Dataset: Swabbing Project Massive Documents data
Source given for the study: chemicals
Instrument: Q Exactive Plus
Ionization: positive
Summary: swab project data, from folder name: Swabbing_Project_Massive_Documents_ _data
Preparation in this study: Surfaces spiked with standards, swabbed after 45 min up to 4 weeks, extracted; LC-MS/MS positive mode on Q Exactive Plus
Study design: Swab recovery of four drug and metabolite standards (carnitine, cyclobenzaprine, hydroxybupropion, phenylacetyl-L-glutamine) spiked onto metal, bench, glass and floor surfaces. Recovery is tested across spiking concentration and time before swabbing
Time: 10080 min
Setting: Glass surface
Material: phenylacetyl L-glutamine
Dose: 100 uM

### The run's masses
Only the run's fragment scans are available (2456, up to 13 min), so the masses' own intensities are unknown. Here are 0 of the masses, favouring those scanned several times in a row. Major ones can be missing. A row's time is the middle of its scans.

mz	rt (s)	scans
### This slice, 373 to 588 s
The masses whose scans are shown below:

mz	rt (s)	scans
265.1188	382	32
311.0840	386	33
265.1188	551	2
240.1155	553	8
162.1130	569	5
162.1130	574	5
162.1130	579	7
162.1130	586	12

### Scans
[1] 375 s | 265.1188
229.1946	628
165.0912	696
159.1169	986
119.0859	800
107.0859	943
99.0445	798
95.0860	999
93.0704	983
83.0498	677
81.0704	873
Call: Ion formula C13H17N2O4+; adduct and structure open. A better scan would help confirm this. Estimated probability 0.93.
Annotated peaks:
81.0704 C6H9+
83.0498 C5H7O+
93.0704 C7H9+
95.0860 C7H11+
99.0445 C5H7O2+
107.0859 C8H11+
119.0859 C9H11+
159.1169 C12H15+
165.0912 C10H13O2+

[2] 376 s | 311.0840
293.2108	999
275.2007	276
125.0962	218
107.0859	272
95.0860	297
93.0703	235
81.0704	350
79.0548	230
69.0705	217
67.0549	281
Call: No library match. No confident formula. Fragments with one fitting formula: 107.0859 C8H11+, 95.0860 C7H11+, 93.0703 C7H9+, 81.0704 C6H9+, 79.0548 C6H7+, 69.0705 C5H9+, 67.0549 C5H7+.

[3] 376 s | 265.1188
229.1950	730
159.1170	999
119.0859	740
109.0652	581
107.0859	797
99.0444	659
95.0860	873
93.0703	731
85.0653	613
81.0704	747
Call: Ion formula C13H17N2O4+; adduct and structure open. A better scan would help confirm this. Estimated probability 0.94.
Annotated peaks:
81.0704 C6H9+
85.0653 C5H9O+
93.0703 C7H9+
95.0860 C7H11+
99.0444 C5H7O2+
107.0859 C8H11+
109.0652 C7H9O+
119.0859 C9H11+
159.1170 C12H15+

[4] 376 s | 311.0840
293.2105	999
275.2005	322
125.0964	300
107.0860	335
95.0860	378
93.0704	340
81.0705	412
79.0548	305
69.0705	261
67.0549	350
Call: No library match. No confident formula. Fragments with one fitting formula: 107.0860 C8H11+, 95.0860 C7H11+, 93.0704 C7H9+, 81.0705 C6H9+, 79.0548 C6H7+, 69.0705 C5H9+, 67.0549 C5H7+.

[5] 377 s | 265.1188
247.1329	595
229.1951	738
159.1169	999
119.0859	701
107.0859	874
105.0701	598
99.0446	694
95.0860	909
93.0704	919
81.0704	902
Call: Ion formula C13H17N2O4+; adduct and structure open. A better scan would help confirm this. Estimated probability 0.94.
Annotated peaks:
81.0704 C6H9+
93.0704 C7H9+
95.0860 C7H11+
99.0446 C5H7O2+
105.0701 C8H9+
107.0859 C8H11+
119.0859 C9H11+
159.1169 C12H15+

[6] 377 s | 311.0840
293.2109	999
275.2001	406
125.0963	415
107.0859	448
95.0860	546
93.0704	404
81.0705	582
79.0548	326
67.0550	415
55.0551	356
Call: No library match. No confident formula. Fragments with one fitting formula: 107.0859 C8H11+, 95.0860 C7H11+, 93.0704 C7H9+, 81.0705 C6H9+, 79.0548 C6H7+, 67.0550 C5H7+, 55.0551 C4H7+.

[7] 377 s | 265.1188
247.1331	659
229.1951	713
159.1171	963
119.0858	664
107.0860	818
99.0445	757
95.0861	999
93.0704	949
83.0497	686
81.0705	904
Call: Ion formula C13H17N2O4+; adduct and structure open. A better scan would help confirm this. Estimated probability 0.94.
Annotated peaks:
81.0705 C6H9+
83.0497 C5H7O+
93.0704 C7H9+
95.0861 C7H11+
99.0445 C5H7O2+
107.0860 C8H11+
119.0858 C9H11+
159.1171 C12H15+

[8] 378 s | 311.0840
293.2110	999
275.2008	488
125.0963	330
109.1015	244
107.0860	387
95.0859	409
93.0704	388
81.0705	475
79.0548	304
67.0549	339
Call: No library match. No confident formula. Fragments with one fitting formula: 109.1015 C8H13+, 107.0860 C8H11+, 95.0859 C7H11+, 93.0704 C7H9+, 81.0705 C6H9+, 79.0548 C6H7+, 67.0549 C5H7+.

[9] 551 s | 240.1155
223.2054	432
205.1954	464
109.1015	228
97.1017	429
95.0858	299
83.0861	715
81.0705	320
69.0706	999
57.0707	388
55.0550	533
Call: Best ion formula, uncertain: C13H19ClNO+. Estimated probability 0.53.
Annotated peaks:
55.0550 C4H7+
57.0707 C4H9+
69.0706 C5H9+
81.0705 C6H9+
83.0861 C6H11+
95.0858 C7H11+
97.1017 C7H13+
109.1015 C8H13+

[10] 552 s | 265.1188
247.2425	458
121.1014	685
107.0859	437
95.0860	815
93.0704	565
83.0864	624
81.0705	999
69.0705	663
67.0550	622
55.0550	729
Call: Ion formula C13H17N2O4+; adduct and structure open. A better scan would help confirm this. Estimated probability 0.93.
Annotated peaks:
55.0550 C4H7+
67.0550 C5H7+
69.0705 C5H9+
81.0705 C6H9+
83.0864 C6H11+
93.0704 C7H9+
95.0860 C7H11+
107.0859 C8H11+
121.1014 C9H13+

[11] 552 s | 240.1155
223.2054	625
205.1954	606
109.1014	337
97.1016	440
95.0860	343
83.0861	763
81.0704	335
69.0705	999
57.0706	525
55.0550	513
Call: Best ion formula, uncertain: C13H19ClNO+. Estimated probability 0.53.
Annotated peaks:
55.0550 C4H7+
57.0706 C4H9+
69.0705 C5H9+
81.0704 C6H9+
83.0861 C6H11+
95.0860 C7H11+
97.1016 C7H13+
109.1014 C8H13+

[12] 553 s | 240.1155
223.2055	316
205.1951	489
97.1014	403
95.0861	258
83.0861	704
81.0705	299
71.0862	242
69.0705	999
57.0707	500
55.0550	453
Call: Best ion formula, uncertain: C13H19ClNO+. Estimated probability 0.53.
Annotated peaks:
55.0550 C4H7+
57.0707 C4H9+
69.0705 C5H9+
71.0862 C5H11+
81.0705 C6H9+
83.0861 C6H11+
95.0861 C7H11+
97.1014 C7H13+

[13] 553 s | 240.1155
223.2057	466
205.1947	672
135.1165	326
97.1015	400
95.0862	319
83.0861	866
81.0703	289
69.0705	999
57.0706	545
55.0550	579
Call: Best ion formula, uncertain: C13H19ClNO+. Estimated probability 0.53.
Annotated peaks:
55.0550 C4H7+
57.0706 C4H9+
69.0705 C5H9+
81.0703 C6H9+
83.0861 C6H11+
95.0862 C7H11+
97.1015 C7H13+
135.1165 C10H15+

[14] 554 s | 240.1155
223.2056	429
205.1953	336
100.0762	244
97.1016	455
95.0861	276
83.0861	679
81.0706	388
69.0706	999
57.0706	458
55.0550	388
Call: Best ion formula, uncertain: C13H19ClNO+. Estimated probability 0.53.
Annotated peaks:
55.0550 C4H7+
57.0706 C4H9+
69.0706 C5H9+
81.0706 C6H9+
83.0861 C6H11+
95.0861 C7H11+
97.1016 C7H13+
100.0762 C5H10NO+

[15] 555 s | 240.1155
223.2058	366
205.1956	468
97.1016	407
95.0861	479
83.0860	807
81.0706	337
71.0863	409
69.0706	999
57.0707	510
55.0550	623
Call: Best ion formula, uncertain: C13H19ClNO+. Estimated probability 0.53.
Annotated peaks:
55.0550 C4H7+
57.0707 C4H9+
69.0706 C5H9+
71.0863 C5H11+
81.0706 C6H9+
83.0860 C6H11+
95.0861 C7H11+
97.1016 C7H13+

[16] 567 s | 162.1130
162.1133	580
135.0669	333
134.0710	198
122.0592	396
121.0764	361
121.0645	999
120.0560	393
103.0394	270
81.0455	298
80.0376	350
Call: Ion formula C7H16NO3+; adduct and structure open. A better scan would help confirm this.

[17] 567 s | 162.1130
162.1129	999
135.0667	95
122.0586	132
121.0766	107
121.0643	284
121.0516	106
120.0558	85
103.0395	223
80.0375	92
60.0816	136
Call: Ion formula C7H16NO3+; adduct and structure open.

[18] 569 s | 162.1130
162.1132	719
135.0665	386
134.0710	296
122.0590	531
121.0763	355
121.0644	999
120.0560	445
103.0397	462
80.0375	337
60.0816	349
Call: Ion formula C7H16NO3+; adduct and structure open. Much of the strong signal is not assigned to this ion.

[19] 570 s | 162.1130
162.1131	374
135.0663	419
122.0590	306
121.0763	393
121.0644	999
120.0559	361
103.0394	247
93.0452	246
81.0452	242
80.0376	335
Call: Ion formula C7H16NO3+; adduct and structure open. A better scan would help confirm this. Much of the strong signal is not assigned to this ion.

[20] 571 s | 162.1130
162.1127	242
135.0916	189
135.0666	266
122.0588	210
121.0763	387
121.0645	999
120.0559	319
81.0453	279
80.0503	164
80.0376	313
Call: Ion formula C7H16NO3+; adduct and structure open. A better scan would help confirm this. Much of the strong signal is not assigned to this ion.

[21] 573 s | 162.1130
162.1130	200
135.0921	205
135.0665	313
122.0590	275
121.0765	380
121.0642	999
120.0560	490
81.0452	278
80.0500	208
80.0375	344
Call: Ion formula C7H16NO3+; adduct and structure open. Much of the strong signal is not assigned to this ion.

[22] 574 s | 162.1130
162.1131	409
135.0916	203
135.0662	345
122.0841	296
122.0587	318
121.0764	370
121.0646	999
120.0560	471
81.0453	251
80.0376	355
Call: Ion formula C7H16NO3+; adduct and structure open. A better scan would help confirm this. Much of the strong signal is not assigned to this ion.

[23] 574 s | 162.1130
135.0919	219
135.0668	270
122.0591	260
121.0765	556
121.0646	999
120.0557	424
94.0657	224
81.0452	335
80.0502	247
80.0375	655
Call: Ion formula C7H16NO3+; adduct and structure open. A better scan would help confirm this. Much of the strong signal is not assigned to this ion.

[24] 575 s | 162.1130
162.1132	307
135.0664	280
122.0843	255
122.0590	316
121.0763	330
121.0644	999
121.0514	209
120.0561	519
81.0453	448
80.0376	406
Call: Ion formula C7H16NO3+; adduct and structure open. A better scan would help confirm this. Much of the strong signal is not assigned to this ion.

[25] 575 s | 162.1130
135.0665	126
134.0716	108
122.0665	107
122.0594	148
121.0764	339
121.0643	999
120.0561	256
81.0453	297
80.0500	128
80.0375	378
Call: Ion formula C7H16NO3+; adduct and structure open. A better scan would help confirm this. Much of the strong signal is not assigned to this ion.

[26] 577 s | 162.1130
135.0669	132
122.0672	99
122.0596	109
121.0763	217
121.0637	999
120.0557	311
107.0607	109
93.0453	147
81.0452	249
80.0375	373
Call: Ion formula C7H16NO3+; adduct and structure open. A better scan would help confirm this. Much of the strong signal is not assigned to this ion.

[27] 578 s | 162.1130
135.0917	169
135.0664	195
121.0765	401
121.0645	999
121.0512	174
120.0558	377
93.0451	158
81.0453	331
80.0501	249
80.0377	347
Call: Ion formula C7H16NO3+; adduct and structure open. A better scan would help confirm this. Much of the strong signal is not assigned to this ion.

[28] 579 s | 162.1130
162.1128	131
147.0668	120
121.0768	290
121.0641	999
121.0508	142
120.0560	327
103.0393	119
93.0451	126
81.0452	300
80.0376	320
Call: Ion formula C7H16NO3+; adduct and structure open. A better scan would help confirm this. Much of the strong signal is not assigned to this ion.

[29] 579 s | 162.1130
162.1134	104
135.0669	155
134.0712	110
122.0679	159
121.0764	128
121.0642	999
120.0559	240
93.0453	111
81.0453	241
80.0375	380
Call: Ion formula C7H16NO3+; adduct and structure open. A better scan would help confirm this. Much of the strong signal is not assigned to this ion.

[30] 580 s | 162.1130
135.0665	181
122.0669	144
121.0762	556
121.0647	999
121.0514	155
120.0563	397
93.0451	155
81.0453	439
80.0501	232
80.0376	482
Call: Ion formula C7H16NO3+; adduct and structure open. A better scan would help confirm this. Much of the strong signal is not assigned to this ion.

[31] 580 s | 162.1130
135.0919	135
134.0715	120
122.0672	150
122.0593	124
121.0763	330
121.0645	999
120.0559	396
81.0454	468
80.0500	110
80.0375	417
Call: Ion formula C7H16NO3+; adduct and structure open. A better scan would help confirm this. Much of the strong signal is not assigned to this ion.

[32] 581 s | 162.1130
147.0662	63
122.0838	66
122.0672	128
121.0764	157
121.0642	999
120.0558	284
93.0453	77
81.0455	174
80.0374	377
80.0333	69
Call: Ion formula C7H16NO3+; adduct and structure open. A better scan would help confirm this. Much of the strong signal is not assigned to this ion.

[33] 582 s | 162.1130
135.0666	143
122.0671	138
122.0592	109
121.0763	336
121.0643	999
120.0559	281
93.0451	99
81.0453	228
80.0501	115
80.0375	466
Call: Ion formula C7H16NO3+; adduct and structure open. A better scan would help confirm this. Much of the strong signal is not assigned to this ion.

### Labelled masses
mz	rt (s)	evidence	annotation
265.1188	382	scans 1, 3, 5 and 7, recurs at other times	probably C13H17N2O4+ (perhaps background, or a peak's tail)
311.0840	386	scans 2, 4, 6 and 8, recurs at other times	no label (perhaps background, or a peak's tail)
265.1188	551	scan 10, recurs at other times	probably C13H17N2O4+ (perhaps background, or a peak's tail)
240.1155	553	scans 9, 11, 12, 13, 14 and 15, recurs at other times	tentatively C13H19ClNO+ (perhaps background, or a peak's tail)
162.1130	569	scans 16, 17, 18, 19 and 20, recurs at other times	probably C7H16NO3+ (perhaps background, or a peak's tail)
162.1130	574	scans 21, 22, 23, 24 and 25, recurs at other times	probably C7H16NO3+ (the spectrum may be mixed) (perhaps background, or a peak's tail)
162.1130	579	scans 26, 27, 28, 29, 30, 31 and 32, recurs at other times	probably C7H16NO3+ (the spectrum may be mixed) (perhaps background, or a peak's tail)
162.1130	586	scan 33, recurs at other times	probably C7H16NO3+ (the spectrum may be mixed) (perhaps background, or a peak's tail)